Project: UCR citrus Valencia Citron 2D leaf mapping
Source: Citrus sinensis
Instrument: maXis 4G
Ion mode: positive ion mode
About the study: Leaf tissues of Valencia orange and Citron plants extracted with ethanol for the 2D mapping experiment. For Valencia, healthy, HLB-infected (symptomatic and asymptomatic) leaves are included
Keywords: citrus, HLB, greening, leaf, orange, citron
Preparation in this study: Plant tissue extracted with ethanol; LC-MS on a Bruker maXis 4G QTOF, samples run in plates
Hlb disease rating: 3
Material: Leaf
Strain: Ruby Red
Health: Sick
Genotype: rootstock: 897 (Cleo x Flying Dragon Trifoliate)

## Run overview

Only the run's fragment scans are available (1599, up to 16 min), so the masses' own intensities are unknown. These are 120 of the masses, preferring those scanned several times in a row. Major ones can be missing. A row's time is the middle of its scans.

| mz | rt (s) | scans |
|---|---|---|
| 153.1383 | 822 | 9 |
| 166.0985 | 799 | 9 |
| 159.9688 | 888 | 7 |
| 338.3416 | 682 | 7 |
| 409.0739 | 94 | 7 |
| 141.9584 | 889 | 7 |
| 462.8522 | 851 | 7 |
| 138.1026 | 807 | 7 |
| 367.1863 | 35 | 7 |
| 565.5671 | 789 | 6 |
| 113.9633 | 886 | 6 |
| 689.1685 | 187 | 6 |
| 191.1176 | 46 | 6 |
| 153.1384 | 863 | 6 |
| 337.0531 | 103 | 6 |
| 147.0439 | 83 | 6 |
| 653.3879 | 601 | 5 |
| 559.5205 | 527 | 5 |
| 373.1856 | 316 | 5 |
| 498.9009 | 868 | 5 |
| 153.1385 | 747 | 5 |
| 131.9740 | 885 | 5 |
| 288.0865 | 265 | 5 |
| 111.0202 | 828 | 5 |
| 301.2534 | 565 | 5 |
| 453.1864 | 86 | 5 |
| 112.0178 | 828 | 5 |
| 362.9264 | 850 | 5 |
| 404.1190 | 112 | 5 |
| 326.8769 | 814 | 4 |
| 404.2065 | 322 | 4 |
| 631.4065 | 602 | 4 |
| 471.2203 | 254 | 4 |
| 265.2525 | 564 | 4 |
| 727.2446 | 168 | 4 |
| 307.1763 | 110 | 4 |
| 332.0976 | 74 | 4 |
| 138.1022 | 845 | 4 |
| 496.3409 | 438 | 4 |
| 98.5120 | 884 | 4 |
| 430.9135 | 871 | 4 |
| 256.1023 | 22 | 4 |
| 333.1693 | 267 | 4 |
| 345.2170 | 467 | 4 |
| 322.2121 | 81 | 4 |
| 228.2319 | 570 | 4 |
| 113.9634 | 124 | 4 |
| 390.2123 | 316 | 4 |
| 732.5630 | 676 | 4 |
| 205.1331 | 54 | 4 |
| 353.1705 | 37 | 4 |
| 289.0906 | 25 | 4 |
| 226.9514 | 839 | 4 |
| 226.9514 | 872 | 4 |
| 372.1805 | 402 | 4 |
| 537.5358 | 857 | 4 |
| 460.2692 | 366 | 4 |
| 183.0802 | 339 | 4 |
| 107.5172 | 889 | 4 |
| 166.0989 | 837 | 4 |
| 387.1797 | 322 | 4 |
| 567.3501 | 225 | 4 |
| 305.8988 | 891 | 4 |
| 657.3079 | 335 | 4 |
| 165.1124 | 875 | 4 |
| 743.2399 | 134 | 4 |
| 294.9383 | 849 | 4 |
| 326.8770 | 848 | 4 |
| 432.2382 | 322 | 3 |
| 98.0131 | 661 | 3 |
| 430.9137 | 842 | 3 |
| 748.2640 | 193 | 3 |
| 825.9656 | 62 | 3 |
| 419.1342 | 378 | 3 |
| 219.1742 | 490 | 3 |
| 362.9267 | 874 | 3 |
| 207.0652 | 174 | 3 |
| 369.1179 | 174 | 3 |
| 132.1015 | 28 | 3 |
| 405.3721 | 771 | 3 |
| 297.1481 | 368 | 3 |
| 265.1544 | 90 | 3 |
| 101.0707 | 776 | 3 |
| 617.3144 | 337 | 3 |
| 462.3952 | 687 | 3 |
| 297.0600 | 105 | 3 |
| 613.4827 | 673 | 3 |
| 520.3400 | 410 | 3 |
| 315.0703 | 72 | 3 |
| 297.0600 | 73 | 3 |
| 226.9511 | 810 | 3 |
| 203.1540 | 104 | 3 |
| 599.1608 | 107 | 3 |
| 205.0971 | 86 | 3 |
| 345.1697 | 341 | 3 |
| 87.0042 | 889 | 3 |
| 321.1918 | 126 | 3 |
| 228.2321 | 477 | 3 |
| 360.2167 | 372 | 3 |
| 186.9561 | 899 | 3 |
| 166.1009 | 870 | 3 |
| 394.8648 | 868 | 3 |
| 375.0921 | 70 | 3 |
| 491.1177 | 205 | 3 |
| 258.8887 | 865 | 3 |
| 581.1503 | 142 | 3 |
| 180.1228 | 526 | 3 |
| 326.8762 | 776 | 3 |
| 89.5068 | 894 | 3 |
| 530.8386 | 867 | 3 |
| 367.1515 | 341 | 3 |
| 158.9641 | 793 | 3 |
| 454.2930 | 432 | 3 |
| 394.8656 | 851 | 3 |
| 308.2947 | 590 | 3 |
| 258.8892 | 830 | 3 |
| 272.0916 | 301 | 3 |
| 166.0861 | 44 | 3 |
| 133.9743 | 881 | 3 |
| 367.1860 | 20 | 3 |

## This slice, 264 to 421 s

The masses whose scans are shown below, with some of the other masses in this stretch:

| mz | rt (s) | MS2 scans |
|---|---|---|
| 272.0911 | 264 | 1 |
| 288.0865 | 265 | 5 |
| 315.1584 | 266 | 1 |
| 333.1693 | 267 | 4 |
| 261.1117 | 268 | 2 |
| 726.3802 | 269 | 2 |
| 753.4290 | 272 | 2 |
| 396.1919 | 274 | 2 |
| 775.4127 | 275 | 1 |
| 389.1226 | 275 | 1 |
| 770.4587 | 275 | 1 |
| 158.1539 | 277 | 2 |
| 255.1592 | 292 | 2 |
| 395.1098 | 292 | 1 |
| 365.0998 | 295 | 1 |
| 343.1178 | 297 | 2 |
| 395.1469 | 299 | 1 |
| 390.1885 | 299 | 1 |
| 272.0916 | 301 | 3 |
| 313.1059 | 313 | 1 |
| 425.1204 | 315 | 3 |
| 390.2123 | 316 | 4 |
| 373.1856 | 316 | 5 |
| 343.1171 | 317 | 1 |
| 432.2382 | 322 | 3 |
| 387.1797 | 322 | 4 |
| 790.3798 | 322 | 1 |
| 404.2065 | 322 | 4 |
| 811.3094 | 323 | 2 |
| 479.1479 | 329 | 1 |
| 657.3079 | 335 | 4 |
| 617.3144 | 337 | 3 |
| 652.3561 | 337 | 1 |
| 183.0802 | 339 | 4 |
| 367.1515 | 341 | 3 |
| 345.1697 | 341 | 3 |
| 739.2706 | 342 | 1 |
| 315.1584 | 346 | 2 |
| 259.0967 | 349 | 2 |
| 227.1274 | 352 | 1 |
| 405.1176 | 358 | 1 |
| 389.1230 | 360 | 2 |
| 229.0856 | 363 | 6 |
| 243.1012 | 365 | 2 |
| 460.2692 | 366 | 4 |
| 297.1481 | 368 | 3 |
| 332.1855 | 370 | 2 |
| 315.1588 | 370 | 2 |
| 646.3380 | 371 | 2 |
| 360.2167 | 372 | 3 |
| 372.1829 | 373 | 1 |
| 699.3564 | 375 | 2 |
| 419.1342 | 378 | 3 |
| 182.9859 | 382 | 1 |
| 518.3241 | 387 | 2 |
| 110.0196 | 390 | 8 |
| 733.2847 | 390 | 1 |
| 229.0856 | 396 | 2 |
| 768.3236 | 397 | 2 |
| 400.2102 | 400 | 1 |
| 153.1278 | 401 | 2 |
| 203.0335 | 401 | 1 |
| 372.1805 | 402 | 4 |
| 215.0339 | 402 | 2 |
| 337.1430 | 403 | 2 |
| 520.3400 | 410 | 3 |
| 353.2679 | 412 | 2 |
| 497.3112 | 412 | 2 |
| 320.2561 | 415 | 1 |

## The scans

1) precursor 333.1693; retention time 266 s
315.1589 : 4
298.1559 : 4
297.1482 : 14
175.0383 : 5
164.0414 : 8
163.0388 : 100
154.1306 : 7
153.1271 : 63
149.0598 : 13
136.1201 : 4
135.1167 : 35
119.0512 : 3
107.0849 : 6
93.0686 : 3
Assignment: Composition C19H25O5+; not identified further. Confidence 1.00.
Peak formulas, by exact mass:
  107.0849: C8H11+
  135.1167: C10H15+
  149.0598: C9H9O2+
  153.1271: C10H17O+
  163.0388: C9H7O3+
  175.0383: C10H7O3+
  297.1482: C19H21O3+ (2 H2O lost)

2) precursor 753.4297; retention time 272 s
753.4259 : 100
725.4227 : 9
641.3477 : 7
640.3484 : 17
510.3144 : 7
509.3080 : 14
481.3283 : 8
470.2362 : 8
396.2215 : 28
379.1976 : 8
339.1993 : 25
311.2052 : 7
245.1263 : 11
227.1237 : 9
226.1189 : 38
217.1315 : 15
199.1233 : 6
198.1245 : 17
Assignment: Likely formula C38H56N8O8 ([M+H]+, ion C38H57N8O8+). Confidence 0.93. Class: Carboxylic acids and derivatives.
Peak formulas, by exact mass:
  199.1233: C13H15N2+
  226.1189: C10H16N3O3+
  245.1263: C10H13N8+
  311.2052: C14H31O7+
  470.2362: C19H32N7O7+
  509.3080: C24H41N6O6+
  510.3144: C24H42N6O6+•
  640.3484: C37H46N5O5+
  753.4259: precursor

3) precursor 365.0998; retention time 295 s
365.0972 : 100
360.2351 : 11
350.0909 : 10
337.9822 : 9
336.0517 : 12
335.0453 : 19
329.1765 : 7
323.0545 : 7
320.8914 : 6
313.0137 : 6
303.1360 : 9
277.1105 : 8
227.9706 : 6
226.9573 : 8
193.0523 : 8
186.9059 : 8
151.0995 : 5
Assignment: Best ion formula, uncertain: C19H18NaO6+. Another ion of the same compound would help confirm this.

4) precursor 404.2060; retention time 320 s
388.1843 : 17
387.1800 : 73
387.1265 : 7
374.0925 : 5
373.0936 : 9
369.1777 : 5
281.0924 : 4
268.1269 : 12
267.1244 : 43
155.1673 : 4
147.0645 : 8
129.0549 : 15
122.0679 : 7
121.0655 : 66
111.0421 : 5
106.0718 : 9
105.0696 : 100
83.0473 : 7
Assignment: Mass differences fit NH3 to 387.1800. By mass alone: 129.0549 C6H9O3+, 105.0696 C8H9+.

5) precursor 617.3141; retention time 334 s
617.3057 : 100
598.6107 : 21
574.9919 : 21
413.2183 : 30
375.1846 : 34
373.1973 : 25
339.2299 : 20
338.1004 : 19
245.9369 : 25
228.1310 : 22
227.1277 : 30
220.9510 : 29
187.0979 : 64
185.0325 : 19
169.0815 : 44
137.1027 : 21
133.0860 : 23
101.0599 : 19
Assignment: By mass alone: 133.0860 C6H13O3+, 101.0599 C5H9O2+. Possible markers: 133.0860 (polyethylene glycol unit).

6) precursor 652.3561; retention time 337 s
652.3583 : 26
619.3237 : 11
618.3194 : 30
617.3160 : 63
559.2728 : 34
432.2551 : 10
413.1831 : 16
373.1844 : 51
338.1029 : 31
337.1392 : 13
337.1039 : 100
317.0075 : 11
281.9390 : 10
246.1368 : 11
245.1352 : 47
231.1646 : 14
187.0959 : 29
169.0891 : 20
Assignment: Not annotated.

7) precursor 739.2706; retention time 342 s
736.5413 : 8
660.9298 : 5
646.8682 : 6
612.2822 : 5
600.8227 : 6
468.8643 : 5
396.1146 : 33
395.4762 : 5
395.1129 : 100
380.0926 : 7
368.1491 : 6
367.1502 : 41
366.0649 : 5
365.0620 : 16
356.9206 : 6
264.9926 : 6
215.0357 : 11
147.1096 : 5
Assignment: Formula candidates: C37H43N2O14+, score 0.20.

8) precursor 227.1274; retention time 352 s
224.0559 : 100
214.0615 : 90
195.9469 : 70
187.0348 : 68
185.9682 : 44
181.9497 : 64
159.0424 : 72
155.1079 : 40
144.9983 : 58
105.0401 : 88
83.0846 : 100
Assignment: Best ion formula, uncertain: C12H19O4+. Much of the strong signal is not assigned to this ion.

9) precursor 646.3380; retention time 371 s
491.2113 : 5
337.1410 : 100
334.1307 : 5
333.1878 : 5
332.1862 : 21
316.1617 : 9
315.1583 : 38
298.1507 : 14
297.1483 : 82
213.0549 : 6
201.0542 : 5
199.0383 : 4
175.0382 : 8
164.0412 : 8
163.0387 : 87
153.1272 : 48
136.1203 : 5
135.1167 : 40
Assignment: Likely formula C19H22O4 ([2M+NH4]+, ion C38H48NO8+). Another ion of the same compound would help confirm this. Confidence 0.88.
Peak formulas, by exact mass:
  135.1167: C10H15+
  153.1272: C10H17O+
  163.0387: C9H7O3+
  175.0382: C10H7O3+
  199.0383: C12H7O3+
  201.0542: C12H9O3+
  213.0549: C13H9O3+
  297.1483: C19H21O3+
  315.1583: C19H23O4+
  332.1862: C19H26NO4+

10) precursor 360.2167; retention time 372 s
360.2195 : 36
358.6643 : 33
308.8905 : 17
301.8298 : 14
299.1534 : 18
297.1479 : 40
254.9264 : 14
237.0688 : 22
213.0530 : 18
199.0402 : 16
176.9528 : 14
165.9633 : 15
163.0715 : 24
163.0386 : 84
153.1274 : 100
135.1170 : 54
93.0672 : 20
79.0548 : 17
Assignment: Composition C21H30NO4+; not identified further.

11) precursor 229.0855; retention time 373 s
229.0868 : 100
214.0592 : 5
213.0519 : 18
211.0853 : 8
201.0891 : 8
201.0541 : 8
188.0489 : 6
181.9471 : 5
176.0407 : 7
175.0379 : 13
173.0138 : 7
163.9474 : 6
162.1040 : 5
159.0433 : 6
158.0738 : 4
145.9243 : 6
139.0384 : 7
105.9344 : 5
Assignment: Best ion formula, uncertain: C14H13O3+.

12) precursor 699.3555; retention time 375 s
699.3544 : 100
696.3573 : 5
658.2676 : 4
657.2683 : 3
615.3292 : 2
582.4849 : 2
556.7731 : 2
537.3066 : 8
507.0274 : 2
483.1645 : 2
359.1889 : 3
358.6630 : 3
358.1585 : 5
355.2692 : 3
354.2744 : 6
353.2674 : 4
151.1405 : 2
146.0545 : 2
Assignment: Best ion formula, uncertain: C33H56NaO14+.

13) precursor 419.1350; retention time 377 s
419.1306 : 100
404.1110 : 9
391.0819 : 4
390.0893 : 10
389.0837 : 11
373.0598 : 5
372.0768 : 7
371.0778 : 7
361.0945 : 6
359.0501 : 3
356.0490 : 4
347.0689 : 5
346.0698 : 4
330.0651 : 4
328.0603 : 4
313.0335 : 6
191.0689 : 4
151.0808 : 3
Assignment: Composition C21H23O9+; not identified further. This scan alone may not settle the call.

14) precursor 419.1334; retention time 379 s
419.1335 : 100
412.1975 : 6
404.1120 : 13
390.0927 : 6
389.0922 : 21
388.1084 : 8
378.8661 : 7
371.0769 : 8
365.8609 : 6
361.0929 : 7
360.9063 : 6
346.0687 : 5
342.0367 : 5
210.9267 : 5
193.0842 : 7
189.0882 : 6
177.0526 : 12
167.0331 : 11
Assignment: Likely formula C21H22O9 ([M+H]+, ion C21H23O9+).

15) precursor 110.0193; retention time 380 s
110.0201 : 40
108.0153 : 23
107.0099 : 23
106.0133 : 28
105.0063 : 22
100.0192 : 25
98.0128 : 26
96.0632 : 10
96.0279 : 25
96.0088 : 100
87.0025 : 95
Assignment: Likely inorganic or metal-containing ion. This scan alone may not settle the call. Confidence 0.79.

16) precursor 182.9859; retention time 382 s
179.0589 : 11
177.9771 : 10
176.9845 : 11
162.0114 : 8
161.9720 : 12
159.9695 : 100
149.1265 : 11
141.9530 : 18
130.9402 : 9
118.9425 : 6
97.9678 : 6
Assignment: Likely inorganic or metal-containing ion. Confidence 0.80.

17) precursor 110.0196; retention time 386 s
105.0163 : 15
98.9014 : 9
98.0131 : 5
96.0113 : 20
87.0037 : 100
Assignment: Likely inorganic or metal-containing ion. This scan alone may not settle the call. Confidence 0.79.

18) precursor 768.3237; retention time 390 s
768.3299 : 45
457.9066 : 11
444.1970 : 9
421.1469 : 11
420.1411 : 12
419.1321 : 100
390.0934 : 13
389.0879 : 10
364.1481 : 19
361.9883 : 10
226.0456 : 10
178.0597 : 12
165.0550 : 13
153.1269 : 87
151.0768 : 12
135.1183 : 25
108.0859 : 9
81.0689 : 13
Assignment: By mass alone: 153.1269 C10H17O+.

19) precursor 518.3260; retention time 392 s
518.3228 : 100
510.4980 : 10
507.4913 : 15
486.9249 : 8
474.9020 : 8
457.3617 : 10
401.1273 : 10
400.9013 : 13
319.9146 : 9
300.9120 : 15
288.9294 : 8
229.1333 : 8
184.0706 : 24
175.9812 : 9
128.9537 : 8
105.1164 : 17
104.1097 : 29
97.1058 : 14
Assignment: Composition C26H49NO7P+; not identified further. This scan alone may not settle the call.

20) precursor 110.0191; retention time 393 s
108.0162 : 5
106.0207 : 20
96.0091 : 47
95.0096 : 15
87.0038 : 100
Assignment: Likely inorganic or metal-containing ion. This scan alone may not settle the call. Confidence 0.80.

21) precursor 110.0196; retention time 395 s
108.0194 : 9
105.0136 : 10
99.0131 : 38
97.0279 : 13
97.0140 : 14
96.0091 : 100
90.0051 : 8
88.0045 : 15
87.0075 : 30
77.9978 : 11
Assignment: Likely inorganic or metal-containing ion. This scan alone may not settle the call. Confidence 0.80.

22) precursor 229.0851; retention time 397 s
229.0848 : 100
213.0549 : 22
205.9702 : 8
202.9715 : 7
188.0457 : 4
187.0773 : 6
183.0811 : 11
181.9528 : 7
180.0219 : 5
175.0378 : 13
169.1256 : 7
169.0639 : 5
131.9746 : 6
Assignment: Best ion formula, uncertain: C14H13O3+. Confidence 0.58.
Peak formulas, by exact mass:
  169.0639: C12H9O+ (C2H4O2 lost)
  175.0378: C10H7O3+ (C4H6 lost)
  183.0811: C13H11O+ (CH2O2 lost)
  188.0457: C11H8O3+•
  213.0549: C13H9O3+ (CH4 lost)
  229.0848: precursor

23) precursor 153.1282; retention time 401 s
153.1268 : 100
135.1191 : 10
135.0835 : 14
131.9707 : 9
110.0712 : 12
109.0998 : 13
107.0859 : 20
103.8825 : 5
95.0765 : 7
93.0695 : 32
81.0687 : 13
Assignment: Mass differences fit C2H6O to 107.0859. By mass alone: 107.0859 C8H11+, 93.0695 C7H9+.

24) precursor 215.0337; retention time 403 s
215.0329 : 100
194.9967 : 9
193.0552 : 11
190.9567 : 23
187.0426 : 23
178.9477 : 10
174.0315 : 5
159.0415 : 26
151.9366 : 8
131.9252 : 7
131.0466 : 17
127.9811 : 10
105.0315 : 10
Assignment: Best ion formula, uncertain: C12H7O4+.

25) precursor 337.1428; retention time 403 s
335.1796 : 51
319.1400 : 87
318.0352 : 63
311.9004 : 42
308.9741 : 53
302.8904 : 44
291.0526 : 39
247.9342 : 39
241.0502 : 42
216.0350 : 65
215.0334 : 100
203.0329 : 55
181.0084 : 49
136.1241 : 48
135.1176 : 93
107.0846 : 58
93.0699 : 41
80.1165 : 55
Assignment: Best ion formula, uncertain: C21H21O4+.

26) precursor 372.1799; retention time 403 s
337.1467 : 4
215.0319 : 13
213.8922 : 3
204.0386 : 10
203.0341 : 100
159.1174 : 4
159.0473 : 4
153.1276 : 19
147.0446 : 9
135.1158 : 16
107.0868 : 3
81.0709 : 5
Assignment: Likely formula C21H22O5 ([M+NH4]+, ion C21H26NO5+). This scan alone may not settle the call. Confidence 0.79.
Structure candidates for C21H22O5 [M+NH4]+, most likely first:
  Notopterol, CC(C)=CC(O)CC(C)=CCOc1c2ccoc2cc2oc(=O)ccc12 (0.11)
  Lansiumarin C, C=C(C)C(O)CCC(C)=CCOc1c2occc2cc2ccc(=O)oc12 (0.04)
  CC(=CCOc1c2ccoc2cc2oc(=O)ccc12)CC=CC(C)(C)O (0.03)
  not listed (0.82)
Peak formulas, by exact mass:
  135.1158: C10H15+
  147.0446: C9H7O2+
  153.1276: C10H17O+
  203.0341: C11H7O4+

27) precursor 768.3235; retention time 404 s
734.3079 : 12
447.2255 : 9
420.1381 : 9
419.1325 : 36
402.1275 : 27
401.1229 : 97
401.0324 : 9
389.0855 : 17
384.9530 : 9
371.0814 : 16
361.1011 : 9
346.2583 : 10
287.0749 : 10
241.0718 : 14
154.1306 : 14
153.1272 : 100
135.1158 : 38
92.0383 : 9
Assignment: By mass alone: 153.1272 C10H17O+.

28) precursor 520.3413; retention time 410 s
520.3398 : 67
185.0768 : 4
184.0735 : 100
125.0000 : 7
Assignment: Likely formula C26H50NO7P ([M+H]+, ion C26H51NO7P+). This scan alone may not settle the call. Confidence 0.91.
Peak formulas, by exact mass:
  125.0000: C2H6O4P+
  184.0735: C5H15NO4P+
  520.3398: precursor

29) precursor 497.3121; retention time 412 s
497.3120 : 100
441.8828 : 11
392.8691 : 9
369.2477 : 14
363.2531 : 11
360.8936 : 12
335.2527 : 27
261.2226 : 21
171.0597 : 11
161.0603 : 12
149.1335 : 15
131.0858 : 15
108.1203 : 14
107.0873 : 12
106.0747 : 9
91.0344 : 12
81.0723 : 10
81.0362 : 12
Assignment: Composition C27H45O8+; not identified further. This scan alone may not settle the call.

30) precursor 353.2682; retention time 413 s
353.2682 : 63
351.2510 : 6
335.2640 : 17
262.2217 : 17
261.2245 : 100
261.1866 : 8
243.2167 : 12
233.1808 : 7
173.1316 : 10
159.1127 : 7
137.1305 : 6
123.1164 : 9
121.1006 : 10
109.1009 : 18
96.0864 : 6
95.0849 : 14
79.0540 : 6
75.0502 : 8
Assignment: Composition C21H37O4+; not identified further. Much of the strong signal is not assigned to this ion.

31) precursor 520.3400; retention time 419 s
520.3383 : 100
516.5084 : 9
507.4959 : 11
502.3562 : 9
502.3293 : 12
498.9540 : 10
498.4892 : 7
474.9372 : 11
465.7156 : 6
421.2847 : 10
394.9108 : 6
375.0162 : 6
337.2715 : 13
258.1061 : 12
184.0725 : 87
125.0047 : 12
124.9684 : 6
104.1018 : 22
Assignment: Likely the lipid LPC 18:2 (C26H50NO7P, [M+H]+). Confidence 0.75.
Peak formulas, by exact mass:
  184.0725: C5H15NO4P+
  421.2847: C25H42O3P+
  502.3293: C26H49NO6P+ (H2O lost)
  520.3383: precursor

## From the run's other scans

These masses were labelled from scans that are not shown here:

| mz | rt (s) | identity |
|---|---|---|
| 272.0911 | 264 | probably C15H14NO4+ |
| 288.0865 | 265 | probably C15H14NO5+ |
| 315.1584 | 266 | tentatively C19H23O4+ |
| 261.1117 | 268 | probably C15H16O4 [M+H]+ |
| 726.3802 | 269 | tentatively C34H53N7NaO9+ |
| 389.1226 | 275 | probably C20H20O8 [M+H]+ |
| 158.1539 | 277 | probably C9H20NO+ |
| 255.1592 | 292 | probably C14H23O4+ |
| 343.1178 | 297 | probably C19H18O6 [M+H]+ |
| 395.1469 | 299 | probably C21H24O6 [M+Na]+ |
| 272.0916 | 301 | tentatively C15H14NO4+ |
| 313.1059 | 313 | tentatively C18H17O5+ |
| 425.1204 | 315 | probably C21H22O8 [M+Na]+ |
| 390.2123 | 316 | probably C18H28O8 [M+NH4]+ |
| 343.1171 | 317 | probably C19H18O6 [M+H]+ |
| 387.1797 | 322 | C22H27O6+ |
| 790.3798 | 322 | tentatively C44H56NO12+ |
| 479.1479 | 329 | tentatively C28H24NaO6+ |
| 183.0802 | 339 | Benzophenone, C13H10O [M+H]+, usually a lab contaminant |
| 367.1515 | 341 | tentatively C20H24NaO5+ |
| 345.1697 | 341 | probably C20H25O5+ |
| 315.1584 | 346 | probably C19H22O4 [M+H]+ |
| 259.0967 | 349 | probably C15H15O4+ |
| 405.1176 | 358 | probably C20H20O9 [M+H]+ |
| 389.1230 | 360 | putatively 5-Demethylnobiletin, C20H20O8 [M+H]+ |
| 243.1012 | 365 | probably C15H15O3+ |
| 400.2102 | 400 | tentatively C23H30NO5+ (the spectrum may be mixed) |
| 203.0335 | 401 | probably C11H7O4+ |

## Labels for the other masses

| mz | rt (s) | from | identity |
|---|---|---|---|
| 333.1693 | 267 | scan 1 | C19H25O5+ |
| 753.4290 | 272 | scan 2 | probably C38H56N8O8 [M+H]+ |
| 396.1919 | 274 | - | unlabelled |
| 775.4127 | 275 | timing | probably [M+Na]+ of the molecule that gives 753.4290 (C38H56N8O8) |
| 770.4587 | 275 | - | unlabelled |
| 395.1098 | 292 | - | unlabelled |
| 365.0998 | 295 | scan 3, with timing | probably [M+Na]+ of the molecule that gives 343.1178 (C19H18O6) |
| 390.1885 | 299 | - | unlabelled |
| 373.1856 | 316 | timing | probably [M+H]+ of the molecule that gives 390.2123 (C18H28O8) |
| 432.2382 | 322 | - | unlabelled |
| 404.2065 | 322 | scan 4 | unlabelled |
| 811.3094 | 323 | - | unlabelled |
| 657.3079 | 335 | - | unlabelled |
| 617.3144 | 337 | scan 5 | unlabelled |
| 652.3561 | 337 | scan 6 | unlabelled |
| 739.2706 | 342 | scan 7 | unlabelled |
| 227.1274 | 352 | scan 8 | tentatively C12H19O4+ (the spectrum may be mixed) |
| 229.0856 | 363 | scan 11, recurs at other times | tentatively C14H13O3+ (perhaps background, or a peak's tail) |
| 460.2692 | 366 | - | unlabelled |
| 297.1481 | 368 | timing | probably [M+H-H2O]+ of the molecule that gives 646.3380 (C19H22O4) |
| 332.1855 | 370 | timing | probably [M+NH4]+ of the molecule that gives 646.3380 (C19H22O4) |
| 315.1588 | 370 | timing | probably [M+H]+ of the molecule that gives 646.3380 (C19H22O4) |
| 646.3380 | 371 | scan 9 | probably C19H22O4 [2M+NH4]+ |
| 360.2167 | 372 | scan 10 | probably C21H30NO4+ |
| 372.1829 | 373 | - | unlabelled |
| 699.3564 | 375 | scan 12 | tentatively C33H56NaO14+ |
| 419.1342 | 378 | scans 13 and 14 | probably C21H22O9 [M+H]+ |
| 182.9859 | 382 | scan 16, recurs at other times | probably an inorganic or metal-containing ion (perhaps background, or a peak's tail) |
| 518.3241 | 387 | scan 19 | probably C26H49NO7P+ |
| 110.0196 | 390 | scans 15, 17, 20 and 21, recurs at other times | probably an inorganic or metal-containing ion (perhaps background, or a peak's tail) |
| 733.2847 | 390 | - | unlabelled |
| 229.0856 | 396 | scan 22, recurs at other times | tentatively C14H13O3+ (perhaps background, or a peak's tail) |
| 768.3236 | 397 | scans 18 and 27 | unlabelled |
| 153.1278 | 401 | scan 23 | unlabelled |
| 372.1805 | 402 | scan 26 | probably C21H22O5 [M+NH4]+ |
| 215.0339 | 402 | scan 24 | tentatively C12H7O4+ |
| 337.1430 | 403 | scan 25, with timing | probably [M+H-H2O]+ of the molecule that gives 372.1805 (C21H22O5) |
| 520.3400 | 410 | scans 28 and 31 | likely LPC 18:2, C26H50NO7P [M+H]+ |
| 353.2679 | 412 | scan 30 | probably C21H37O4+ (the spectrum may be mixed) |
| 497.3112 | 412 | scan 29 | probably C27H45O8+ |
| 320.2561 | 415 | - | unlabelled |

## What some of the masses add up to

- At 272 s, 2 masses probably come from one molecule, C38H56N8O8: 753.4290 [M+H]+ and 775.4127 [M+Na]+.
- At 297 s, 2 masses probably come from one molecule, C19H18O6: 343.1178 [M+H]+ and 365.0998 [M+Na]+.
- At 316 s, 2 masses probably come from one molecule, C18H28O8: 390.2123 [M+NH4]+ and 373.1856 [M+H]+.
- At 371 s, 4 masses probably come from one molecule, C19H22O4: 646.3380 [2M+NH4]+, 315.1588 [M+H]+, 332.1855 [M+NH4]+ and 297.1481 [M+H-H2O]+.
- At 402 s, 2 masses probably come from one molecule, C21H22O5: 372.1805 [M+NH4]+ and 337.1430 [M+H-H2O]+.